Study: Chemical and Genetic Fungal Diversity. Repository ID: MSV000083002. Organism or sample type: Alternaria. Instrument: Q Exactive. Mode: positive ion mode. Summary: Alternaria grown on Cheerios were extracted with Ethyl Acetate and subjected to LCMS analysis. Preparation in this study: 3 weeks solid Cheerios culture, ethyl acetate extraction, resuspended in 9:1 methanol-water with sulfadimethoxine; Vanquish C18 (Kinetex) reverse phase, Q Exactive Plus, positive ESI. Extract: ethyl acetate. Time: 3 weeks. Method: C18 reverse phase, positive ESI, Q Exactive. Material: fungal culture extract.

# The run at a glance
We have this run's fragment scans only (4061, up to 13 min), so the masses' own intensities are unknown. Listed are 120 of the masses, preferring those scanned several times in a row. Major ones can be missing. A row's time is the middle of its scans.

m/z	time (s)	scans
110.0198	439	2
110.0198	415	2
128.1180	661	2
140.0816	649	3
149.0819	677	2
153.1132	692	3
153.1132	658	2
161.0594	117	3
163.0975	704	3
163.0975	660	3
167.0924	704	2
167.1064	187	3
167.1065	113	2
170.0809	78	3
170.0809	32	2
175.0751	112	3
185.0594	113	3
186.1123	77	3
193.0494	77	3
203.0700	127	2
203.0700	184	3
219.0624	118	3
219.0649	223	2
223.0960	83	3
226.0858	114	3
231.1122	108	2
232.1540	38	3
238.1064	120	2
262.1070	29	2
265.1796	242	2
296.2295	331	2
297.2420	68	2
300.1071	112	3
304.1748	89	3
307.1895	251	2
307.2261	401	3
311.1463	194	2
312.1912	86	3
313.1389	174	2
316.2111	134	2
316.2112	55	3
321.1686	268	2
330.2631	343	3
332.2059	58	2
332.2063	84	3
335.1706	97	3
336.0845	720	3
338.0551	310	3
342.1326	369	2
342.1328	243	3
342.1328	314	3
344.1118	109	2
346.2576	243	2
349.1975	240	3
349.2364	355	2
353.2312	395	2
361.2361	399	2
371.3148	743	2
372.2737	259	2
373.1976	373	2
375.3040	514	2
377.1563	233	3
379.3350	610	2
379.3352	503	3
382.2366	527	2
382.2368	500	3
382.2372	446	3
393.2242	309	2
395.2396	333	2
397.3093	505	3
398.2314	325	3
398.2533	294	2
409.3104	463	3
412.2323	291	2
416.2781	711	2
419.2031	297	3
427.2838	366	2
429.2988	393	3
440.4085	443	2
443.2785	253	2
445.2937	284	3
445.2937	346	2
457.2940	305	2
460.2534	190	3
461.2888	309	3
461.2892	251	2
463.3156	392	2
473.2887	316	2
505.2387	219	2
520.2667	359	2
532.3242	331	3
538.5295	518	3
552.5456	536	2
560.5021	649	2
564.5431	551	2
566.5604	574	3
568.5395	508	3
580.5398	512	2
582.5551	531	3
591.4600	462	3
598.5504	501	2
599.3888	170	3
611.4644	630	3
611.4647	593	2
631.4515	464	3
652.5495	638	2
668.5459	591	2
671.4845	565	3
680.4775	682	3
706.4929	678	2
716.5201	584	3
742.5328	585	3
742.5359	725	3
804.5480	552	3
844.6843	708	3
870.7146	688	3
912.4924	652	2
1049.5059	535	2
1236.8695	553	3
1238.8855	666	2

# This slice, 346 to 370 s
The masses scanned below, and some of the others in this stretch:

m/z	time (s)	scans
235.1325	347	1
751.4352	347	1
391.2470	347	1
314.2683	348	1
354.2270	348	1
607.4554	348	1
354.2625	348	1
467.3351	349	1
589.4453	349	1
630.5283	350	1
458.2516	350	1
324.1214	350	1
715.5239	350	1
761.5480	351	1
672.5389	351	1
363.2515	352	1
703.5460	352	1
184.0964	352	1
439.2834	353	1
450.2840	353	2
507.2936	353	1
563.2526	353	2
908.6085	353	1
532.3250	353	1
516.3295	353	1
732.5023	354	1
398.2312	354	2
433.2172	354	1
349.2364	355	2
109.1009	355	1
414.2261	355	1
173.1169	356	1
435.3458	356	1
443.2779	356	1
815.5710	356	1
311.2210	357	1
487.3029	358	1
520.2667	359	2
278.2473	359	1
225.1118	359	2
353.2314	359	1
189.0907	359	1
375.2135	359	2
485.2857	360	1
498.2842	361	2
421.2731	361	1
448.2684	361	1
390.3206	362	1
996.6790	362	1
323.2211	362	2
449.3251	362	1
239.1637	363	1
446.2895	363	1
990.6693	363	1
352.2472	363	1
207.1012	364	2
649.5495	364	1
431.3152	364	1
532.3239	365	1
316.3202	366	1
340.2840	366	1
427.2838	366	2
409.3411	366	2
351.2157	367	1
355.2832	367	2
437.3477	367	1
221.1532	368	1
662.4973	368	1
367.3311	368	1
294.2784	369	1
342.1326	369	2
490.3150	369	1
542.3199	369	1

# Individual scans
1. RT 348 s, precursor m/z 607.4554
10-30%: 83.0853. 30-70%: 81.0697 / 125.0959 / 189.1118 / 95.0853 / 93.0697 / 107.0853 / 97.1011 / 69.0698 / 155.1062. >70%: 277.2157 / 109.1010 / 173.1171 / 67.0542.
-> Composition C36H63O7+; not identified further. Another ion of the same compound would help confirm this.
Annotated peaks: 277.2157 C18H29O2+; 189.1118 C9H17O4+; 173.1171 C9H17O3+; 155.1062 C9H15O2+; 125.0959 C8H13O+; 109.1010 C8H13+; 107.0853 C8H11+; 97.1011 C7H13+; 95.0853 C7H11+; 93.0697 C7H9+; 83.0853 C6H11+; 81.0697 C6H9+; 69.0698 C5H9+; 67.0542 C5H7+

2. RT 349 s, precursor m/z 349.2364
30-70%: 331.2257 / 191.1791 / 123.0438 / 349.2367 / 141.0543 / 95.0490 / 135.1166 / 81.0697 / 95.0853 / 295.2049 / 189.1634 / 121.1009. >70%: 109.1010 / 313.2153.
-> C21H33O4+; most likely C21H32O4 as [M+H]+. No structure assigned.
Annotated peaks: 349.2367 precursor; 331.2257 C21H31O3+ (loss of H2O); 313.2153 C21H29O2+ (loss of 2 H2O); 295.2049 C21H27O+ (loss of 3 H2O); 191.1791 C14H23+; 189.1634 C14H21+; 141.0543 C7H9O3+; 135.1166 C10H15+; 123.0438 C7H7O2+; 109.1010 C8H13+; 95.0853 C7H11+; 95.0490 C6H7O+; 81.0697 C6H9+

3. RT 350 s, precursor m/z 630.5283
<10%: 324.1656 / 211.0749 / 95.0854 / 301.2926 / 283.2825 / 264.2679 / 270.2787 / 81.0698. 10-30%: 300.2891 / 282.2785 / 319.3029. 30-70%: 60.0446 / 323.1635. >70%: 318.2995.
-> A weak lead: Cer 36:1;O6, C36H71NO7, [M+H]+.
Annotated peaks: 318.2995 C18H40NO3+; 300.2891 C18H38NO2+; 282.2785 C18H36NO+; 60.0446 C2H6NO+

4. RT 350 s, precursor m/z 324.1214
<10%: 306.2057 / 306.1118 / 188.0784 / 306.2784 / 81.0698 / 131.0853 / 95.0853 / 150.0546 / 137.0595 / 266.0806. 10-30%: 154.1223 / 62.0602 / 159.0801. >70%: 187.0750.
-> Ranked ion formulas (unconfirmed): C19H18NO4+ 0.72. If right, neutral C19H17NO4, [M+H]+. Under C19H18NO4+: fragments: 306.1118 C19H16NO3+, 187.0750 C12H11O2+, 159.0801 C11H11O+, 150.0546 C8H8NO2+, 131.0853 C10H11+, 95.0853 C7H11+, 81.0698 C6H9+, 62.0602 C2H8NO+.

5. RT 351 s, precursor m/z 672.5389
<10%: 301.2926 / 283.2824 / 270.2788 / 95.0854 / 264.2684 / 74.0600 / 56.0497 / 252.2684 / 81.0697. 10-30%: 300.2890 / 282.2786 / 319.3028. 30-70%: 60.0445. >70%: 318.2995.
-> Ion formula probably C38H74NO8+.
Annotated peaks: 318.2995 C18H40NO3+; 300.2890 C18H38NO2+; 282.2786 C18H36NO+; 60.0445 C2H6NO+

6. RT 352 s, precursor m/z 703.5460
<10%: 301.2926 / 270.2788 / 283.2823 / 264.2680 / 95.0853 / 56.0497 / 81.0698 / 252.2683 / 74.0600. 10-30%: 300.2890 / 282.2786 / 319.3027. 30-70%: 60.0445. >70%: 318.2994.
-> Ranked ion formulas (unconfirmed): C38H75N2O9+ 0.56. Under C38H75N2O9+: fragment formulas: 318.2994 C18H40NO3+, 300.2890 C18H38NO2+, 282.2786 C18H36NO+, 60.0445 C2H6NO+.

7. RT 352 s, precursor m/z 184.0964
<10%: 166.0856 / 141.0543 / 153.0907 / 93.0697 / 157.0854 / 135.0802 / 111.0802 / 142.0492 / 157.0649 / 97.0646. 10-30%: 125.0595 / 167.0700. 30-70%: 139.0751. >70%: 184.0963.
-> Composition C9H14NO3+; not identified further.
Annotated peaks: 184.0963 precursor; 167.0700 C9H11O3+ (loss of NH3); 166.0856 C9H12NO2+ (loss of H2O); 157.0854 C8H13O3+ (loss of HCN); 142.0492 C6H8NO3+ (loss of C3H6); 141.0543 C7H9O3+ (loss of C2H5N); 139.0751 C8H11O2+ (loss of CH3NO); 125.0595 C7H9O2+ (loss of C2H5NO); 111.0802 C7H11O+ (loss of C2H3NO2); 97.0646 C6H9O+ (loss of C3H5NO2); 93.0697 C7H9+ (loss of C2H5NO3)

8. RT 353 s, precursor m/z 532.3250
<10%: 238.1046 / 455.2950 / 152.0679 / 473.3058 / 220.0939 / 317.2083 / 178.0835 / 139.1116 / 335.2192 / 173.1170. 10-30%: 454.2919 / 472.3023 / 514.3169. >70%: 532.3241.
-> C28H47NNaO7+; most likely C28H47NO7 as [M+Na]+. No structure assigned.
Annotated peaks: 532.3241 precursor; 472.3023 C26H43NNaO5+ (loss of C2H4O2); 454.2919 C26H41NNaO4+ (loss of C2H6O3); 335.2192 C18H32NaO4+; 317.2083 C18H30NaO3+; 238.1046 C10H17NNaO4+; 220.0939 C10H15NNaO3+; 178.0835 C8H13NNaO2+; 173.1170 C9H17O3+; 152.0679 C6H11NNaO2+; 139.1116 C9H15O+

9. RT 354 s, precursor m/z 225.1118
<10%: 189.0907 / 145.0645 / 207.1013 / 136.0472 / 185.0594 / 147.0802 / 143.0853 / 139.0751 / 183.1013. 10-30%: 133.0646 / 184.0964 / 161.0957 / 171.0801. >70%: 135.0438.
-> C12H17O4+; most likely C12H16O4 as [M+H]+. No structure assigned.
Annotated peaks: 207.1013 C12H15O3+ (loss of H2O); 189.0907 C12H13O2+ (loss of 2 H2O); 171.0801 C12H11O+ (loss of 3 H2O); 161.0957 C11H13O+ (loss of CH2O2 + H2O); 145.0645 C10H9O+; 135.0438 C8H7O2+ (loss of C4H10O2); 133.0646 C9H9O+ (loss of C3H8O3)
Chance of each structure for C12H16O4 [M+H]+: 1-(1,3-Dihydro-4-hydroxy-1-isobenzofuran, CC(O)C(O)CC1OCc2c(O)cccc21 0.16; Vaccinol L, CC(O)C(O)CCc1cccc(O)c1C=O 0.12; Xylarinol B, CC(O)C1CC(O)c2cccc(O)c2CO1 0.06; not listed 0.66

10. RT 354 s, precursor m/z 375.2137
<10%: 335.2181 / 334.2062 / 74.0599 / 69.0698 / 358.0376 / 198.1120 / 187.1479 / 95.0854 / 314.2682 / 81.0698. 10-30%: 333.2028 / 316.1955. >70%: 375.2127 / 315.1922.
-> C20H32NaO5+; most likely C20H32O5 as [M+Na]+. No structure assigned.
Annotated peaks: 375.2127 precursor; 333.2028 C18H30NaO4+ (loss of C2H2O); 315.1922 C18H28NaO3+ (loss of C2H4O2)
Chance of each structure for C20H32O5 [M+Na]+: CC(=O)OC1CCC2C3C(O)CC4CC(O)OCC4(C)C3CCC12C 0.16; CC(=O)OC1C(O)C2C(C)(C)CCCC2(C)C2C(=O)CC(C)OC12C 0.07; not listed 0.77

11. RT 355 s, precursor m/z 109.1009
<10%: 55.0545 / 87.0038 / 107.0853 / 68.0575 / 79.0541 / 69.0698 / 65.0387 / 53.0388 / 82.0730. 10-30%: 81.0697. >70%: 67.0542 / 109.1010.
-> Composition C8H13+; not identified further.
Annotated peaks: 109.1010 precursor; 81.0697 C6H9+ (loss of C2H4); 67.0542 C5H7+ (loss of C3H6); 55.0545 C4H7+ (loss of C4H6)

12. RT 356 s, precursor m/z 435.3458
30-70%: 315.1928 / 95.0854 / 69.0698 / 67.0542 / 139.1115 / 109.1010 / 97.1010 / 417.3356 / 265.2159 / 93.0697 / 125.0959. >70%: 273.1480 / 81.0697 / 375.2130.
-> Ion formula probably C27H47O4+.
Annotated peaks: 417.3356 C27H45O3+ (loss of H2O); 265.2159 C17H29O2+; 139.1115 C9H15O+; 125.0959 C8H13O+; 109.1010 C8H13+; 97.1010 C7H13+; 95.0854 C7H11+; 93.0697 C7H9+; 81.0697 C6H9+; 69.0698 C5H9+; 67.0542 C5H7+

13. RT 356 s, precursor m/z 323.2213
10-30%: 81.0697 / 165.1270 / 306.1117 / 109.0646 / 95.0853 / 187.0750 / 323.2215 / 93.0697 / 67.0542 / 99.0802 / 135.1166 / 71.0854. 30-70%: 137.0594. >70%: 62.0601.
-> Composition C19H31O4+; not identified further.
Annotated peaks: 323.2215 precursor; 165.1270 C11H17O+; 137.0594 C8H9O2+; 135.1166 C10H15+; 109.0646 C7H9O+; 99.0802 C6H11O+; 95.0853 C7H11+; 93.0697 C7H9+; 81.0697 C6H9+; 71.0854 C5H11+; 67.0542 C5H7+

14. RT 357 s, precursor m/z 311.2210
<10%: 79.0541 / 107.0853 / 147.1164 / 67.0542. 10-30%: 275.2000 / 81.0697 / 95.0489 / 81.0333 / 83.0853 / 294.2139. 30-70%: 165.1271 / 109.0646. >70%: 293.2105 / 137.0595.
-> Composition C18H31O4+; not identified further.
Annotated peaks: 293.2105 C18H29O3+ (loss of H2O); 275.2000 C18H27O2+ (loss of 2 H2O); 165.1271 C11H17O+; 147.1164 C11H15+; 137.0595 C8H9O2+; 109.0646 C7H9O+; 107.0853 C8H11+; 95.0489 C6H7O+; 83.0853 C6H11+; 81.0697 C6H9+; 81.0333 C5H5O+; 79.0541 C6H7+; 67.0542 C5H7+

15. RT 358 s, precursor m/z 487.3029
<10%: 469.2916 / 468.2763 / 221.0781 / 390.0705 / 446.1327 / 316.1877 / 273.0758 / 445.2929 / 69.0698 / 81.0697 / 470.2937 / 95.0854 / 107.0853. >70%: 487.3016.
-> C27H44NaO6+; most likely C27H44O6 as [M+Na]+. No structure assigned.
Annotated peaks: 487.3016 precursor; 469.2916 C27H42NaO5+ (loss of H2O); 221.0781 C10H14NaO4+; 107.0853 C8H11+; 95.0854 C7H11+; 81.0697 C6H9+; 69.0698 C5H9+
Chance of each structure for C27H44O6 [M+Na]+: Ecdysone, CC(C(O)CCC(C)(C)O)C1CCC2(O)C3=CC(=O)C4CC(O)C(O)CC4(C)C3CCC12C 0.14; CC(C)(O)CCC(O)C(C)(O)C1CCC2C3=CC(=O)C4CC(O)C(O)CC4(C)C3CCC21C 0.08; not listed 0.78

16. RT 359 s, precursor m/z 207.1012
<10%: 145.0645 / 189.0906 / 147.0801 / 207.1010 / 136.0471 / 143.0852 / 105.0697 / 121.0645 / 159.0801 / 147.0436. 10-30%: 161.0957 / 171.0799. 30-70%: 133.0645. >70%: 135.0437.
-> Composition C12H15O3+; not identified further.
Annotated peaks: 207.1010 precursor; 189.0906 C12H13O2+ (loss of H2O); 171.0799 C12H11O+ (loss of 2 H2O); 161.0957 C11H13O+ (loss of CH2O2); 147.0801 C10H11O+ (loss of C2H4O2); 145.0645 C10H9O+ (loss of C2H6O2); 143.0852 C11H11+ (loss of CH2O2 + H2O); 135.0437 C8H7O2+ (loss of C4H8O); 133.0645 C9H9O+ (loss of C3H6O2)
Chance of each structure for C12H16O4 [M+H-H2O]+: 1-(1,3-Dihydro-4-hydroxy-1-isobenzofuran, CC(O)C(O)CC1OCc2c(O)cccc21 0.10; not listed 0.90

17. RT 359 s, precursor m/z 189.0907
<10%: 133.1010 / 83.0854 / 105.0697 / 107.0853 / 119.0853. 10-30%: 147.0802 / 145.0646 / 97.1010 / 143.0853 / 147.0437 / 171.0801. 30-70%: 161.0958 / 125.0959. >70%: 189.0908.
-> Composition C12H13O2+; not identified further. Possibly formed in the source.
Annotated peaks: 189.0908 precursor; 171.0801 C12H11O+ (loss of H2O); 161.0958 C11H13O+ (loss of CO); 147.0802 C10H11O+ (loss of C2H2O); 147.0437 C9H7O2+ (loss of C3H6); 145.0646 C10H9O+ (loss of C2H4O); 143.0853 C11H11+ (loss of CH2O2); 133.1010 C10H13+ (loss of C2O2); 119.0853 C9H11+ (loss of C3H2O2); 107.0853 C8H11+ (loss of C4H2O2); 105.0697 C8H9+ (loss of C4H4O2)

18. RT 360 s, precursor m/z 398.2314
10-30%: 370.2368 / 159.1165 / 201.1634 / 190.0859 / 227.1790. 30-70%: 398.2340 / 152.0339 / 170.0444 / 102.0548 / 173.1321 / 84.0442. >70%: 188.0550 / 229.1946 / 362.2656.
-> C24H32NO4+; most likely C24H31NO4 as [M+H]+. No structure assigned.
Annotated peaks: 398.2340 precursor; 370.2368 C23H32NO3+ (loss of CO); 229.1946 C17H25+; 227.1790 C17H23+; 201.1634 C15H21+; 190.0859 C11H12NO2+; 173.1321 C13H17+; 170.0444 C7H8NO4+; 159.1165 C12H15+; 152.0339 C7H6NO3+; 102.0548 C4H8NO2+; 84.0442 C4H6NO+
Chance of each structure for C24H31NO4 [M+H]+: Altercrasin E, CC=CC1C=C2C=CC3CC(C)CCC3C2(C)C(=O)C12C(=O)NC(C(C)O)C2=O 0.15; CC=CC=CC1C=CC2CC(C)C=CC2C1(C)C(O)=C1C(=O)NC(C(C)O)C1=O (in silico) 0.10; not listed 0.75

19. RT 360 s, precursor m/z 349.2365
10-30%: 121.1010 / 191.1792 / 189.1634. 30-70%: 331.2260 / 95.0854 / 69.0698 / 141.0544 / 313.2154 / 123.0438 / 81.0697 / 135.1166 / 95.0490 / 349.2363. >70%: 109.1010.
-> C21H33O4+; most likely C21H32O4 as [M+H]+. No structure assigned.
Annotated peaks: 349.2363 precursor; 331.2260 C21H31O3+ (loss of H2O); 313.2154 C21H29O2+ (loss of 2 H2O); 191.1792 C14H23+; 189.1634 C14H21+; 141.0544 C7H9O3+; 135.1166 C10H15+; 123.0438 C7H7O2+; 109.1010 C8H13+; 95.0854 C7H11+; 95.0490 C6H7O+; 81.0697 C6H9+; 69.0698 C5H9+

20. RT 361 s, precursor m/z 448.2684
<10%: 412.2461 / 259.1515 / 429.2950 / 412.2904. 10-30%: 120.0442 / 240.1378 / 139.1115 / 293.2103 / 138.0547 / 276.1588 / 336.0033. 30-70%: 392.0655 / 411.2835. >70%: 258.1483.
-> Composition C25H38NO6+; not identified further.
Annotated peaks: 412.2461 C25H34NO4+ (loss of 2 H2O); 293.2103 C18H29O3+; 276.1588 C16H22NO3+; 258.1483 C16H20NO2+; 240.1378 C16H18NO+; 139.1115 C9H15O+; 138.0547 C7H8NO2+; 120.0442 C7H6NO+

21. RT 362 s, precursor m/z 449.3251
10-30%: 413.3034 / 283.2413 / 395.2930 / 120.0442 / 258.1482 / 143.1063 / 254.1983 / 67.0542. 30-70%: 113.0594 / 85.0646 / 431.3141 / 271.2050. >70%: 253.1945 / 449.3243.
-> Ion formula probably C27H45O5+.
Annotated peaks: 449.3243 precursor; 431.3141 C27H43O4+ (loss of H2O); 413.3034 C27H41O3+ (loss of 2 H2O); 395.2930 C27H39O2+ (loss of 3 H2O); 283.2413 C21H31+; 271.2050 C19H27O+; 143.1063 C8H15O2+; 113.0594 C6H9O2+; 85.0646 C5H9O+; 67.0542 C5H7+

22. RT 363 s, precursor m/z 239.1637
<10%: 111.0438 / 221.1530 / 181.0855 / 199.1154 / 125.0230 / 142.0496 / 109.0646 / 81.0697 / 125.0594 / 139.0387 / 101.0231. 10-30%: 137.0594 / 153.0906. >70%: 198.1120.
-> Composition C14H23O3+; not identified further. Some main peaks are unassigned, so the spectrum may be mixed.

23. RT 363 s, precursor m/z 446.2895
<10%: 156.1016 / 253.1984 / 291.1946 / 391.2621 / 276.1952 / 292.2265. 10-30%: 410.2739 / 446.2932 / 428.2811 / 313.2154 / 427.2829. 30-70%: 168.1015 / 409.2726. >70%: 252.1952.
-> Ion formula probably C26H40NO5+.
Annotated peaks: 446.2932 precursor; 313.2154 C21H29O2+; 292.2265 C18H30NO2+; 291.1946 C18H27O3+; 276.1952 C17H26NO2+; 252.1952 C15H26NO2+; 168.1015 C9H14NO2+; 156.1016 C8H14NO2+

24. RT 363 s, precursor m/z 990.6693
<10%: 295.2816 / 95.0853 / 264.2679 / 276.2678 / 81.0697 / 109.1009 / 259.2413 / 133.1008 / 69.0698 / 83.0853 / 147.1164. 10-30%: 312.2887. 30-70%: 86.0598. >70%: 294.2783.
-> By mass alone: 95.0853 C7H11+, 86.0598 C4H8NO+, 81.0697 C6H9+.

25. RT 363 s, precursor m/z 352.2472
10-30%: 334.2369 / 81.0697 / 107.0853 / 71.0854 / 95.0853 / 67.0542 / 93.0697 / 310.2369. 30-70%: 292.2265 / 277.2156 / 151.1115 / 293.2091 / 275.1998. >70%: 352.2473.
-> Composition C20H34NO4+; not identified further.
Annotated peaks: 352.2473 precursor; 334.2369 C20H32NO3+ (loss of H2O); 310.2369 C18H32NO3+ (loss of C2H2O); 292.2265 C18H30NO2+ (loss of C2H4O2); 277.2156 C18H29O2+ (loss of C2H5NO2); 275.1998 C18H27O2+ (loss of C2H7NO2); 151.1115 C10H15O+; 107.0853 C8H11+; 95.0853 C7H11+; 93.0697 C7H9+; 81.0697 C6H9+; 71.0854 C5H11+; 67.0542 C5H7+

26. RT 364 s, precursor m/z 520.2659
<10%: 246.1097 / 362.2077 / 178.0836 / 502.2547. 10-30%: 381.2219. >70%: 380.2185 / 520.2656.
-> C29H39NNaO6+; most likely C29H39NO6 as [M+Na]+. No structure assigned.
Annotated peaks: 520.2656 precursor; 380.2185 C22H31NNaO3+

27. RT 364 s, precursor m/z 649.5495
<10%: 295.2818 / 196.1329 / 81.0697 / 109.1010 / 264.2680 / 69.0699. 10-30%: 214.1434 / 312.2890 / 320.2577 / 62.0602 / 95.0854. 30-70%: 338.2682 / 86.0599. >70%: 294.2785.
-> Ranked ion formulas (unconfirmed): C39H73N2O5+ 0.67. Under C39H73N2O5+: assigned product ions: 338.2682 C20H36NO3+, 320.2577 C20H34NO2+, 312.2890 C19H38NO2+, 294.2785 C19H36NO+, 264.2680 C18H34N+, 214.1434 C11H20NO3+, 196.1329 C11H18NO2+, 109.1010 C8H13+, 95.0854 C7H11+, 86.0599 C4H8NO+, 81.0697 C6H9+, 69.0699 C5H9+, 62.0602 C2H8NO+.

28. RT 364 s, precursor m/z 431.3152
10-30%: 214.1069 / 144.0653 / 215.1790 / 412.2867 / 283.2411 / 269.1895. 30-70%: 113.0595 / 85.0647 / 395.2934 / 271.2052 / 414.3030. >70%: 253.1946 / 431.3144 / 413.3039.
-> C27H43O4+; most likely C27H42O4 as [M+H]+. No structure assigned. Likely class: Steroids and steroid derivatives.
Annotated peaks: 431.3144 precursor; 413.3039 C27H41O3+ (loss of H2O); 395.2934 C27H39O2+ (loss of 2 H2O); 283.2411 C21H31+; 271.2052 C19H27O+; 269.1895 C19H25O+; 253.1946 C19H25+; 215.1790 C16H23+; 113.0595 C6H9O2+; 85.0647 C5H9O+

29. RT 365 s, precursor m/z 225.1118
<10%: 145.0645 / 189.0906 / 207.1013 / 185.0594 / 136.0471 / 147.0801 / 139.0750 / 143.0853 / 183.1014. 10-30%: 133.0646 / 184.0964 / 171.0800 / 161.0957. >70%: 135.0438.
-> C12H17O4+; most likely C12H16O4 as [M+H]+. No structure assigned.
Annotated peaks: 207.1013 C12H15O3+ (loss of H2O); 189.0906 C12H13O2+ (loss of 2 H2O); 171.0800 C12H11O+ (loss of 3 H2O); 161.0957 C11H13O+ (loss of CH2O2 + H2O); 145.0645 C10H9O+; 135.0438 C8H7O2+ (loss of C4H10O2); 133.0646 C9H9O+ (loss of C3H8O3)
Chance of each structure for C12H16O4 [M+H]+: 1-(1,3-Dihydro-4-hydroxy-1-isobenzofuran, CC(O)C(O)CC1OCc2c(O)cccc21 0.31; Vaccinol L, CC(O)C(O)CCc1cccc(O)c1C=O 0.12; Xylarinol B, CC(O)C1CC(O)c2cccc(O)c2CO1 0.06; not listed 0.51

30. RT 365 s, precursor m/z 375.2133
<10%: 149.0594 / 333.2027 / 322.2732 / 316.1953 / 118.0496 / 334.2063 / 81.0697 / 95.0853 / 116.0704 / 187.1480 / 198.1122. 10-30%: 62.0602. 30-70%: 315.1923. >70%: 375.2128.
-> C20H32NaO5+; most likely C20H32O5 as [M+Na]+. No structure assigned.
Annotated peaks: 375.2128 precursor; 333.2027 C18H30NaO4+ (loss of C2H2O); 315.1923 C18H28NaO3+ (loss of C2H4O2); 187.1480 C14H19+; 149.0594 C9H9O2+; 95.0853 C7H11+; 81.0697 C6H9+

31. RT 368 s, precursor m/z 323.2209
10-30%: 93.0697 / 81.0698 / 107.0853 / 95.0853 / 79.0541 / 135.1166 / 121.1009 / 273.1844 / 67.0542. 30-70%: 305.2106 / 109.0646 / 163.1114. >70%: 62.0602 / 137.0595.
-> Composition C19H31O4+; not identified further.
Annotated peaks: 305.2106 C19H29O3+ (loss of H2O); 273.1844 C18H25O2+; 163.1114 C11H15O+; 137.0595 C8H9O2+; 135.1166 C10H15+; 109.0646 C7H9O+; 107.0853 C8H11+; 95.0853 C7H11+; 93.0697 C7H9+; 81.0698 C6H9+; 79.0541 C6H7+; 67.0542 C5H7+

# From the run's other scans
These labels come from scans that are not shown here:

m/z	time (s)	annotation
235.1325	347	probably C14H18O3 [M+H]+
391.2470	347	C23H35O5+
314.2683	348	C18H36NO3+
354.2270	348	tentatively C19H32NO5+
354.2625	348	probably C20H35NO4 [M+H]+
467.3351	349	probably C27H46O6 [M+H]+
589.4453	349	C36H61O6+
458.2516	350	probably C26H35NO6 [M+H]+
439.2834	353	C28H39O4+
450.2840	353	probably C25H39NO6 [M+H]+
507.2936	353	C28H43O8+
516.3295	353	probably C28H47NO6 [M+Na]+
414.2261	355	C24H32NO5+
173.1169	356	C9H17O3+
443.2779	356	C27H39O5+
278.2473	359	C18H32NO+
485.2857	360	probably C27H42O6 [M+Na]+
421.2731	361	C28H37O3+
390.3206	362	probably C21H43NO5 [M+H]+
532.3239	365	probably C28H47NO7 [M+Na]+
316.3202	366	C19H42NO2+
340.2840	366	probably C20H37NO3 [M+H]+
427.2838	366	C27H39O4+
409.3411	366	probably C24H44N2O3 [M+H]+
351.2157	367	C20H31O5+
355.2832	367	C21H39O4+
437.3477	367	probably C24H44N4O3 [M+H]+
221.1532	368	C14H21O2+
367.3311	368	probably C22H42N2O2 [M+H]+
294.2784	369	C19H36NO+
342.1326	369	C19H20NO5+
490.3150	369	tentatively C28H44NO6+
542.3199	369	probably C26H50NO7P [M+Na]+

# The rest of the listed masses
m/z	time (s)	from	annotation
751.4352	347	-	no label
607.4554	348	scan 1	probably C36H63O7+
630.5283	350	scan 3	tentatively Cer 36:1;O6, C36H71NO7 [M+H]+
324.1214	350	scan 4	no label
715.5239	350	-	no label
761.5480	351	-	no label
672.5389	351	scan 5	tentatively C38H74NO8+
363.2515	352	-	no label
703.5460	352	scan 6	no label
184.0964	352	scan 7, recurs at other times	C9H14NO3+ (perhaps background, or a peak's tail)
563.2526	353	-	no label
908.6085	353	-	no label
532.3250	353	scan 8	probably C28H47NO7 [M+Na]+
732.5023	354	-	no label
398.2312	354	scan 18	probably C24H31NO4 [M+H]+
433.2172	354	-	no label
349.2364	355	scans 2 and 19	probably C21H32O4 [M+H]+
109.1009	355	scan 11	C8H13+
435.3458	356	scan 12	tentatively C27H47O4+
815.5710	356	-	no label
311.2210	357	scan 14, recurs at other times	C18H31O4+ (perhaps background, or a peak's tail)
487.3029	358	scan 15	probably C27H44O6 [M+Na]+
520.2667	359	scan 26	probably C29H39NO6 [M+Na]+
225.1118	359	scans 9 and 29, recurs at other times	probably C12H16O4 [M+H]+ (perhaps background, or a peak's tail)
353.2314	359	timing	probably [M+H]+ of the molecule that gives 375.2135 (C20H32O5)
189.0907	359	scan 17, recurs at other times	C12H13O2+ (perhaps background, or a peak's tail)
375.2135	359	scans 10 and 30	probably C20H32O5 [M+Na]+
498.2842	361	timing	probably [M+H]+ of the molecule that gives 520.2667 (C29H39NO6)
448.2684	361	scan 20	C25H38NO6+
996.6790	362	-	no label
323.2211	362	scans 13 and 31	C19H31O4+
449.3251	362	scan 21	tentatively C27H45O5+
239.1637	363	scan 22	probably C14H23O3+ (the spectrum may be mixed)
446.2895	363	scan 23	tentatively C26H40NO5+
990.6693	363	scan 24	no label
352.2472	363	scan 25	C20H34NO4+
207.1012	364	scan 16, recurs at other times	C12H15O3+ (perhaps background, or a peak's tail)
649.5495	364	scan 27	no label
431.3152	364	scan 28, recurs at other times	probably C27H42O4 [M+H]+ (perhaps background, or a peak's tail)
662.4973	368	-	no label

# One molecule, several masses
- At 359 s, 2 masses probably come from one molecule, C29H39NO6: 520.2667 [M+Na]+ and 498.2842 [M+H]+.
- At 359 s, 2 masses probably come from one molecule, C20H32O5: 375.2135 [M+Na]+ and 353.2314 [M+H]+.